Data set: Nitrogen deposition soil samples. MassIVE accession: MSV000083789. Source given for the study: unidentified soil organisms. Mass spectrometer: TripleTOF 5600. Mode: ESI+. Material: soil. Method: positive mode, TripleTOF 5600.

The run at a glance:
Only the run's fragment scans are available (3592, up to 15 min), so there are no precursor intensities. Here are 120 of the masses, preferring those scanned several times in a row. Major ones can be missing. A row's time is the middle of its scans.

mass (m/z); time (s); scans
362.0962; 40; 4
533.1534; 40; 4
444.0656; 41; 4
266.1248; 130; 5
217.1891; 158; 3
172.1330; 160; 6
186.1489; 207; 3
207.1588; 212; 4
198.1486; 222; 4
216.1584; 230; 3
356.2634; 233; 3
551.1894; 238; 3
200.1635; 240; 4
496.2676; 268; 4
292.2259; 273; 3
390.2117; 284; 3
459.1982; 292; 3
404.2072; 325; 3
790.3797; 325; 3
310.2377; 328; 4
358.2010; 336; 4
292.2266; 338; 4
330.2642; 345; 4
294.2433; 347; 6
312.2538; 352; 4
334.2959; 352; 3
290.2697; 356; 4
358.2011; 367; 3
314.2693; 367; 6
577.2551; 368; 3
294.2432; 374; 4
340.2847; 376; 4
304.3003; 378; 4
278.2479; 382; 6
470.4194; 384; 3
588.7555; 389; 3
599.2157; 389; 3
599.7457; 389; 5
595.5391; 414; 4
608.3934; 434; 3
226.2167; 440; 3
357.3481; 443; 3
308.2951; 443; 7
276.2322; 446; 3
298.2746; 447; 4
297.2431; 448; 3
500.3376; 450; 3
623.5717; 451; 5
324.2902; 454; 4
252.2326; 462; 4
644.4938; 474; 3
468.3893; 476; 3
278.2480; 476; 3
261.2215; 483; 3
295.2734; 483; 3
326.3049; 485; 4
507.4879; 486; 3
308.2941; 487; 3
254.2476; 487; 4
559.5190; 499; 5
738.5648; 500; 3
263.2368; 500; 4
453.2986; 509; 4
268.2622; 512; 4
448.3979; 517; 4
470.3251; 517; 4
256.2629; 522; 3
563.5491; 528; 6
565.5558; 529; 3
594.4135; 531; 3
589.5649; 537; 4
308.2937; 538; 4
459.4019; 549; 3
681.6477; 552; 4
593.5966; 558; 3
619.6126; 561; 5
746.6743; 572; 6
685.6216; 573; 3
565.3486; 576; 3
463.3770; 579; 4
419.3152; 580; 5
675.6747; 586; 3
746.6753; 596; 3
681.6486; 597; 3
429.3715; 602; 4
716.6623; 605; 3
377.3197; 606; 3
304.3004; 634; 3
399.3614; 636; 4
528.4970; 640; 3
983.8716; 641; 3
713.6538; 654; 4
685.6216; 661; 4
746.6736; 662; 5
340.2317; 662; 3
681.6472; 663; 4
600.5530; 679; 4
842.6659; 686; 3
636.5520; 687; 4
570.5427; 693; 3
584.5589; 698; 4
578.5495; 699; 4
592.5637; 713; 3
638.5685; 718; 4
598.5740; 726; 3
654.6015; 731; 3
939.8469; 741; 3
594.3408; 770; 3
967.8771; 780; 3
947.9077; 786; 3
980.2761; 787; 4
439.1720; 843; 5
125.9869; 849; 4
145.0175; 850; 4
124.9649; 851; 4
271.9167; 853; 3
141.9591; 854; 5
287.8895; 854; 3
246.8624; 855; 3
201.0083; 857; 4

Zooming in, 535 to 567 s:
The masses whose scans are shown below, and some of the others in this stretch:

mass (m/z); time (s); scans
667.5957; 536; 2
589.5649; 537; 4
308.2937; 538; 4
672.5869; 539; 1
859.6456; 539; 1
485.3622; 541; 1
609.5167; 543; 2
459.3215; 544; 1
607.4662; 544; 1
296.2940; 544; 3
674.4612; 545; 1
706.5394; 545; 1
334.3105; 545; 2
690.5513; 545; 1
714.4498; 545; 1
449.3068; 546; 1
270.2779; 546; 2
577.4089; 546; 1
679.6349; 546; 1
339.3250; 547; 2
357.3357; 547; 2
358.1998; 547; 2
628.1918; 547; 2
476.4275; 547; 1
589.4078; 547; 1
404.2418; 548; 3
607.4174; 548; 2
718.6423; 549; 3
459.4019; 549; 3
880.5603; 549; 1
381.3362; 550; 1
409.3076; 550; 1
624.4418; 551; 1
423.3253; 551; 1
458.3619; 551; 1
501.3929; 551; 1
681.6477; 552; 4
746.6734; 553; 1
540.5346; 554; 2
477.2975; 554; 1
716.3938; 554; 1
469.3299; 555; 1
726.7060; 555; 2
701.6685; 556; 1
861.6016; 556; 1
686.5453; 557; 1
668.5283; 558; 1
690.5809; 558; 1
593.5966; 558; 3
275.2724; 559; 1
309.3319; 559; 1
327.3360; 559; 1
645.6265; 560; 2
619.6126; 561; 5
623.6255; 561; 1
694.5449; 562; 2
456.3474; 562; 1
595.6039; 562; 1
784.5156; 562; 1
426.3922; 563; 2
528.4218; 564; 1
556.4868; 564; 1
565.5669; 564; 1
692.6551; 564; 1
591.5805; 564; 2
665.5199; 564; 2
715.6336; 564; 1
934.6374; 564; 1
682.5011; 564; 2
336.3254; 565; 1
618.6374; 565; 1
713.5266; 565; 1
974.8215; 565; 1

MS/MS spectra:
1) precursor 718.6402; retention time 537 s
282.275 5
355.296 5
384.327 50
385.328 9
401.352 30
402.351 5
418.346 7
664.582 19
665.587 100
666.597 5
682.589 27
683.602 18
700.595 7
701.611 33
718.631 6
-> Ion formula probably C44H84N3O4+.

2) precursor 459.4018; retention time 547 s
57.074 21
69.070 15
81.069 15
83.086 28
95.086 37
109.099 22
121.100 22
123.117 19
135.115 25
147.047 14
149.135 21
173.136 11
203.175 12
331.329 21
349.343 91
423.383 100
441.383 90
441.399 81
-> Ion formula C27H55O5+; adduct and structure open. This scan alone may not settle the call.

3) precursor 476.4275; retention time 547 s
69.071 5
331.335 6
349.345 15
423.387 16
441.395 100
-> Likely the lipid MG 24:0;O (C27H54O5, [M+NH4]+). Estimated probability 0.75.
Annotated peaks:
441.395 C27H53O4+
423.387 C27H51O3+
349.345 C24H45O+
331.335 C24H43+
69.071 C5H9+

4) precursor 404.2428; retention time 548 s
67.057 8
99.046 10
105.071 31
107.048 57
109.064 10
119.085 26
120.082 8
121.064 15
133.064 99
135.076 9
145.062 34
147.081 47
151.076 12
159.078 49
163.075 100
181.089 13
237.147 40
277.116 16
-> Ion C23H34NO5+, likely [M+H]+ of C23H33NO5; structure open. Estimated probability 0.86.
Annotated peaks:
237.147 C14H21O3+
163.075 C10H11O2+
151.076 C9H11O2+
147.081 C10H11O+
133.064 C9H9O+
121.064 C8H9O+
120.082 C8H10N+
119.085 C9H11+
109.064 C7H9O+
107.048 C7H7O+
105.071 C8H9+

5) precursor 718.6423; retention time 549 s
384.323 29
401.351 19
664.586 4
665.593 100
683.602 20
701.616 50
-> Ion C44H84N3O4+, likely [M+NH4]+ of C44H80N2O4; structure open. Estimated probability 0.72.
Annotated peaks:
701.616 C44H81N2O4+
665.593 C44H77N2O2+
401.351 C26H45N2O+

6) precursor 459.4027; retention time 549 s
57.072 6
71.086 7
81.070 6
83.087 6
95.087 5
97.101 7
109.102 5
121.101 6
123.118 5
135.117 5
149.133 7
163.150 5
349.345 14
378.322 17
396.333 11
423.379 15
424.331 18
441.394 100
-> Elutes with scan 3, and together they fit one molecule, C27H54O5, as [M+NH4]+ there and [M+H]+ here. Tentatively the lipid MG 24:0;O (C27H54O5, [M+H]+). Estimated probability 0.68.
Annotated peaks:
441.394 C27H53O4+
349.345 C24H45O+
163.150 C12H19+
149.133 C11H17+
135.117 C10H15+
123.118 C9H15+
121.101 C9H13+
109.102 C8H13+
97.101 C7H13+
95.087 C7H11+
83.087 C6H11+
81.070 C6H9+
71.086 C5H11+

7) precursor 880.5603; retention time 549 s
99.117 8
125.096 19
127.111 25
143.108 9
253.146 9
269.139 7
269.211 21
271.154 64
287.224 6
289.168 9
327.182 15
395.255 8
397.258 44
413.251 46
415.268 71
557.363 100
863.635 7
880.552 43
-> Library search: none. Formula: undetermined. Low-mass fragments fit 143.108 C8H15O2+, 99.117 C7H15+.

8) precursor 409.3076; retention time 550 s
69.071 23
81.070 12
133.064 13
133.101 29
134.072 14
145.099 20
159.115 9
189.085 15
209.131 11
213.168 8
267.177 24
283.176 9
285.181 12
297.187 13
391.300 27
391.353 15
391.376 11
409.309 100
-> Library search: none. Formula: undetermined. Losses from the precursor: H2O to 391.300. Low-mass fragments fit 81.070 C6H9+, 69.071 C5H9+.

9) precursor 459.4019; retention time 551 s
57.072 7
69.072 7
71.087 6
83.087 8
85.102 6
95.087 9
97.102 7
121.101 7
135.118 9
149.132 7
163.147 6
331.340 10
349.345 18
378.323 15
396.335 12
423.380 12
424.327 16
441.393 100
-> Elutes with scan 3, and together they fit one molecule, C27H54O5, as [M+NH4]+ there and [M+H]+ here. Tentatively the lipid MG 24:0;O (C27H54O5, [M+H]+). Estimated probability 0.69.
Annotated peaks:
441.393 C27H53O4+
423.380 C27H51O3+
349.345 C24H45O+
163.147 C12H19+
149.132 C11H17+
135.118 C10H15+
121.101 C9H13+
97.102 C7H13+
95.087 C7H11+
85.102 C6H13+
71.087 C5H11+

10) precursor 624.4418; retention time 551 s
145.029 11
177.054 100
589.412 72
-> Ion C35H62NO8+, likely [M+NH4]+ of C35H58O8; structure open. Estimated probability 0.99. Class: Cinnamic acids and derivatives.
Structure candidates for C35H58O8 [M+NH4]+, most likely first:
COc1cc(C=CC(=O)OCC(O)COC(=O)CCCCCCCCCCCCCCCCCCCCCO)ccc1O (in silico) 11%
COc1cc(C=CC(=O)OCCCCCCCCCCCCCCCCCCCCCC(=O)OCC(O)CO)ccc1O (in silico) 5%
something else 84%
Annotated peaks:
589.412 C35H57O7+
177.054 C10H9O3+
145.029 C9H5O2+

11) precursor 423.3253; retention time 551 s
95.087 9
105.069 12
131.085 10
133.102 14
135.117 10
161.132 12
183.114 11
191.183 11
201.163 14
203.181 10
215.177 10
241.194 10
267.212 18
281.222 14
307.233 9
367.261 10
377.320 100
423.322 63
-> Ion formula probably C29H43O2+. Estimated probability 0.84.
Annotated peaks:
423.322 C29H43O2+ (precursor)
377.320 C28H41+
367.261 C25H35O2+
267.212 C20H27+
241.194 C18H25+
203.181 C15H23+
201.163 C15H21+
161.132 C12H17+
135.117 C10H15+
133.102 C10H13+
131.085 C10H11+
105.069 C8H9+
95.087 C7H11+

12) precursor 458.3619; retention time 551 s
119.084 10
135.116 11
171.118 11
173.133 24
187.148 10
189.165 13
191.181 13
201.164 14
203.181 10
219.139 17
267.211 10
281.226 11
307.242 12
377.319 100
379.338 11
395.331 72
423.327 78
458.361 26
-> Formula only (level 4): ion C29H48NO3+; adduct uncertain.
Annotated peaks:
458.361 C29H48NO3+ (precursor)
423.327 C29H43O2+
395.331 C28H43O+
379.338 C28H43+
377.319 C28H41+
281.226 C21H29+
267.211 C20H27+
219.139 C14H19O2+
203.181 C15H23+
201.164 C15H21+
191.181 C14H23+
189.165 C14H21+
187.148 C14H19+
173.133 C13H17+
171.118 C13H15+
135.116 C10H15+
119.084 C9H11+

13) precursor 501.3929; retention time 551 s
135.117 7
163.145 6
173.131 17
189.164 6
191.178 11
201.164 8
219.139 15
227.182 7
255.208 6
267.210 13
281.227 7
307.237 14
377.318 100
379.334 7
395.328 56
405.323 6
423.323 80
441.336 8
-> Ion formula probably C32H53O4+. Estimated probability 0.58.
Annotated peaks:
441.336 C29H45O3+
423.323 C29H43O2+
395.328 C28H43O+
379.334 C28H43+
281.227 C21H29+
267.210 C20H27+
227.182 C17H23+
219.139 C14H19O2+
201.164 C15H21+
191.178 C14H23+
189.164 C14H21+
135.117 C10H15+

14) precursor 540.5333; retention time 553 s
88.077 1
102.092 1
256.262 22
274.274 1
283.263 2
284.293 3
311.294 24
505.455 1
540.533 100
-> Ion formula C34H70NO3+; adduct and structure open. Estimated probability 0.99.
Annotated peaks:
540.533 C34H70NO3+ (precursor)
311.294 C20H39O2+
284.293 C18H38NO+
283.263 C18H35O2+
274.274 C16H36NO2+
256.262 C16H34NO+
102.092 C5H12NO+
88.077 C4H10NO+

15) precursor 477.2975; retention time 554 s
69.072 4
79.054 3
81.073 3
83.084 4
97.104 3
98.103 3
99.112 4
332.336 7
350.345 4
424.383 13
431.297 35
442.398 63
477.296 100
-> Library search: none. Formula: undetermined. Low-mass fragments fit 83.084 C6H11+, 79.054 C6H7+.

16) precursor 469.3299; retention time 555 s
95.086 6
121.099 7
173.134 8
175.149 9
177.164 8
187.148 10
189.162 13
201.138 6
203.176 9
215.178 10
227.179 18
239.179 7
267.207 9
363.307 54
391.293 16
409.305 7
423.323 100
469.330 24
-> Ion formula C30H45O4+; adduct and structure open. Estimated probability 0.98.
Annotated peaks:
469.330 C30H45O4+ (precursor)
423.323 C29H43O2+
363.307 C27H39+
239.179 C18H23+
227.179 C17H23+
215.178 C16H23+
187.148 C14H19+
177.164 C13H21+
175.149 C13H19+
173.134 C13H17+
95.086 C7H11+

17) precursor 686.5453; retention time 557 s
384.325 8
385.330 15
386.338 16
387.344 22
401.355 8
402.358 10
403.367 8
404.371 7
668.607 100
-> Ion formula probably C36H72N5O7+. This ion alone may not settle the call.

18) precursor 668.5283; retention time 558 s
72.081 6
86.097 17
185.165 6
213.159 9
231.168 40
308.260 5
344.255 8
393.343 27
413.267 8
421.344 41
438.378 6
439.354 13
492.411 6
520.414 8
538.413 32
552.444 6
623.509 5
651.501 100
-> Ion C36H70N5O6+, likely [M+NH4]+ of C36H66N4O6; structure open. Estimated probability 0.97.
Annotated peaks:
651.501 C36H67N4O6+
623.509 C35H67N4O5+
552.444 C30H58N5O4+
538.413 C31H56NO6+
439.354 C25H47N2O4+
438.378 C24H48N5O2+
421.344 C25H45N2O3+
413.267 C21H37N2O6+
393.343 C19H45N4O4+
344.255 C17H34N3O4+
308.260 C19H34NO2+
213.159 C11H21N2O2+
185.165 C10H21N2O+
86.097 C5H12N+
72.081 C4H10N+

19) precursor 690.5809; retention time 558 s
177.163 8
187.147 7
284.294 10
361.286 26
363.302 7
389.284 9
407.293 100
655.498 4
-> Ion formula probably C44H77NNaO3+. This ion alone may not settle the call. Estimated probability 0.75.
Annotated peaks:
407.293 C26H40NaO2+
389.284 C26H38NaO+
284.294 C18H38NO+
177.163 C13H21+

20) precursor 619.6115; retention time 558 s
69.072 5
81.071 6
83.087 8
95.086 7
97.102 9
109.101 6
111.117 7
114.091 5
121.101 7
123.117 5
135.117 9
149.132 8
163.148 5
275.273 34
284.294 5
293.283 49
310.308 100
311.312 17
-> Ion formula C40H79N2O2+; adduct and structure open. Estimated probability 0.93.
Annotated peaks:
310.308 C20H40NO+
293.283 C20H37O+
284.294 C18H38NO+
275.273 C20H35+
163.148 C12H19+
149.132 C11H17+
135.117 C10H15+
123.117 C9H15+
121.101 C9H13+
114.091 C6H12NO+
111.117 C8H15+
109.101 C8H13+
97.102 C7H13+
95.086 C7H11+
83.087 C6H11+
81.071 C6H9+

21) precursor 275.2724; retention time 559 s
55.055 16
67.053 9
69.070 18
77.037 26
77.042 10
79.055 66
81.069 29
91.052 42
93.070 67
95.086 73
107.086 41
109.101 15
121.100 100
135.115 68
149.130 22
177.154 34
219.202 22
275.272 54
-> Ion formula C20H35+; adduct and structure open. Estimated probability 0.99.
Annotated peaks:
275.272 C20H35+ (precursor)
121.100 C9H13+
109.101 C8H13+
107.086 C8H11+
95.086 C7H11+
93.070 C7H9+
81.069 C6H9+
79.055 C6H7+
77.037 C6H5+
69.070 C5H9+
67.053 C5H7+
55.055 C4H7+

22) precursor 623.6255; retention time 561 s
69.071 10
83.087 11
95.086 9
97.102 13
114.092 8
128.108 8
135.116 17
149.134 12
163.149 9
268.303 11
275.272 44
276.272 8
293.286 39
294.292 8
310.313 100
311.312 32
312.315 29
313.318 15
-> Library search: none. Formula: undetermined. Low-mass fragments fit 163.149 C12H19+, 149.134 C11H17+, 128.108 C7H14NO+, 97.102 C7H13+, 95.086 C7H11+, 83.087 C6H11+, 69.071 C5H9+.

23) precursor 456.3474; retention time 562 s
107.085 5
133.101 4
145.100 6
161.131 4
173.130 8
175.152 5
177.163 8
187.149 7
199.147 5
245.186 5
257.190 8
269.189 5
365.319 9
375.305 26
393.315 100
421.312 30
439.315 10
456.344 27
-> Ion formula probably C29H46NO3+. Estimated probability 0.83.
Annotated peaks:
456.344 C29H46NO3+ (precursor)
421.312 C29H41O2+
393.315 C28H41O+
375.305 C28H39+
365.319 C27H41+
269.189 C19H25O+
257.190 C18H25O+
199.147 C15H19+
187.149 C14H19+
177.163 C13H21+
145.100 C11H13+
133.101 C10H13+
107.085 C8H11+

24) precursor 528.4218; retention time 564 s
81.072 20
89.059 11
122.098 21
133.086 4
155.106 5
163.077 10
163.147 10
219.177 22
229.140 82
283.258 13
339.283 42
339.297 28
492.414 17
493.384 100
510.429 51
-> Ion formula probably C30H58NO6+. This scan alone may not settle the call.

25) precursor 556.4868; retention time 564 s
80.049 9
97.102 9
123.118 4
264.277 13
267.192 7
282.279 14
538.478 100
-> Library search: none. Formula: undetermined. Losses from the precursor: H2O to 538.478. Low-mass fragments fit 97.102 C7H13+, 80.049 C5H6N+.

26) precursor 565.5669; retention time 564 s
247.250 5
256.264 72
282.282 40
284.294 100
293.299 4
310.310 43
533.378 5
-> Ion formula C36H73N2O2+; adduct and structure open. Estimated probability 0.97.
Structure candidates for C36H72N2O2 [M+H]+, most likely first:
CCCCCCCCCCCCCCCCCC(=O)NC(C)NC(=O)CCCCCCCCCCCCCCC (in silico) 15%
something else 85%
Annotated peaks:
310.310 C20H40NO+
284.294 C18H38NO+
282.282 C18H36NO+
256.264 C16H34NO+

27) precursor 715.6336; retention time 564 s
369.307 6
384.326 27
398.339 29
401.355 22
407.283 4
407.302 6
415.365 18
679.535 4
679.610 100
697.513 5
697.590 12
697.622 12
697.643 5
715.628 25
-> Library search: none. Formula: undetermined. Losses from the precursor: H2O to 697.622, 2 H2O to 679.610.

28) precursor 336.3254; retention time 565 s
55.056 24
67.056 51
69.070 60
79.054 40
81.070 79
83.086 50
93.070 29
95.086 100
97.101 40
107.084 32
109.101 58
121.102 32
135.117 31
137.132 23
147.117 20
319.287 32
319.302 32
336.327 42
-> Ion formula C22H42NO+; adduct and structure open. Estimated probability 0.99.
Annotated peaks:
336.327 C22H42NO+ (precursor)
319.302 C22H39O+
147.117 C11H15+
137.132 C10H17+
135.117 C10H15+
121.102 C9H13+
109.101 C8H13+
107.084 C8H11+
97.101 C7H13+
95.086 C7H11+
93.070 C7H9+
83.086 C6H11+
81.070 C6H9+
79.054 C6H7+
69.070 C5H9+
67.056 C5H7+
55.056 C4H7+

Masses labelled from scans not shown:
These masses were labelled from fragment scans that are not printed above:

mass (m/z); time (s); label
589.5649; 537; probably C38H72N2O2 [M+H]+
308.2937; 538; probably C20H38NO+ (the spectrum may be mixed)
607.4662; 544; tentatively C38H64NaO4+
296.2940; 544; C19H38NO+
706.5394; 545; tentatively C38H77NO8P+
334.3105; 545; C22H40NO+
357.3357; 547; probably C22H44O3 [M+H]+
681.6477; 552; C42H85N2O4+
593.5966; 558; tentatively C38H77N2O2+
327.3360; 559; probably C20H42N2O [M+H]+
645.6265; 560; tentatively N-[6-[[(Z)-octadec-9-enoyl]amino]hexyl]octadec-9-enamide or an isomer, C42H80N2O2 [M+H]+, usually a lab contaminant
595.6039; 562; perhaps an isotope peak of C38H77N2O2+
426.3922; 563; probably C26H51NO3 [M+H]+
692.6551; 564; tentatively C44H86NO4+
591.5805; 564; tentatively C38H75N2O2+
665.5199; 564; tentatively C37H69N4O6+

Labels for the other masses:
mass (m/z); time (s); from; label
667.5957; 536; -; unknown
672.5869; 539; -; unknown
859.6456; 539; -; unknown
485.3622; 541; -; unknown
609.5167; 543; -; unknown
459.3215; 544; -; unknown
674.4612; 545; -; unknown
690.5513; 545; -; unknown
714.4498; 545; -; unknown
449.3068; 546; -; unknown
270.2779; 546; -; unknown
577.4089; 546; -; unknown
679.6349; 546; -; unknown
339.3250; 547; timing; probably [M+H-H2O]+ of the molecule that gives 357.3357 (C22H44O3)
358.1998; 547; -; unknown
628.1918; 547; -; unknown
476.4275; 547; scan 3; likely MG 24:0;O, C27H54O5 [M+NH4]+
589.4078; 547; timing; probably [M+H-H2O]+ of the molecule that gives 624.4418 (C35H58O8)
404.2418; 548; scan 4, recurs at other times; probably C23H33NO5 [M+H]+ (perhaps background, or a peak's tail)
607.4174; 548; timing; probably [M+H]+ of the molecule that gives 624.4418 (C35H58O8)
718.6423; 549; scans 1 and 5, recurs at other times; probably C44H80N2O4 [M+NH4]+ (perhaps background, or a peak's tail)
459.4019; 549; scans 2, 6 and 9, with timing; probably [M+H]+ of the molecule that gives 476.4275 (likely MG 24:0;O)
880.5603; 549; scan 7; unknown
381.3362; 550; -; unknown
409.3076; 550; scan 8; unknown
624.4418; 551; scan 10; probably C35H58O8 [M+NH4]+
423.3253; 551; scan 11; tentatively C29H43O2+
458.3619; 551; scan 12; C29H48NO3+
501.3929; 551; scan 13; tentatively C32H53O4+
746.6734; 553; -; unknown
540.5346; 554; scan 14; C34H70NO3+
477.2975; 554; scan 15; unknown
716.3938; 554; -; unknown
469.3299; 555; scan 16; C30H45O4+
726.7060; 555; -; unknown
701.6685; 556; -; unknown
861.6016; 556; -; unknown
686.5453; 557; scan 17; tentatively C36H72N5O7+
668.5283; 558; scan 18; probably C36H66N4O6 [M+NH4]+
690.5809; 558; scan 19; tentatively C44H77NNaO3+
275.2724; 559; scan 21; C20H35+
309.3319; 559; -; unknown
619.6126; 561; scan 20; C40H79N2O2+
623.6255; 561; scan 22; unknown
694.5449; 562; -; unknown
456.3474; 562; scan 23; tentatively C29H46NO3+
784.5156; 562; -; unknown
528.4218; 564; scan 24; tentatively C30H58NO6+
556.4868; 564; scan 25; unknown
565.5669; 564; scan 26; C36H73N2O2+
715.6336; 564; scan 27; unknown
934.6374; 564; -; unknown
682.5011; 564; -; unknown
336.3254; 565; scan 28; C22H42NO+
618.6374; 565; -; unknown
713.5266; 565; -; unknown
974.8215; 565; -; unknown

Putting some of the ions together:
- At 547 s, 2 masses probably come from one molecule, C22H44O3: 357.3357 [M+H]+ and 339.3250 [M+H-H2O]+.
- At 547 s, 2 masses probably come from one molecule, likely MG 24:0;O (C27H54O5): 476.4275 [M+NH4]+ and 459.4019 [M+H]+.
- At 551 s, 3 masses probably come from one molecule, C35H58O8: 624.4418 [M+NH4]+, 607.4174 [M+H]+ and 589.4078 [M+H-H2O]+.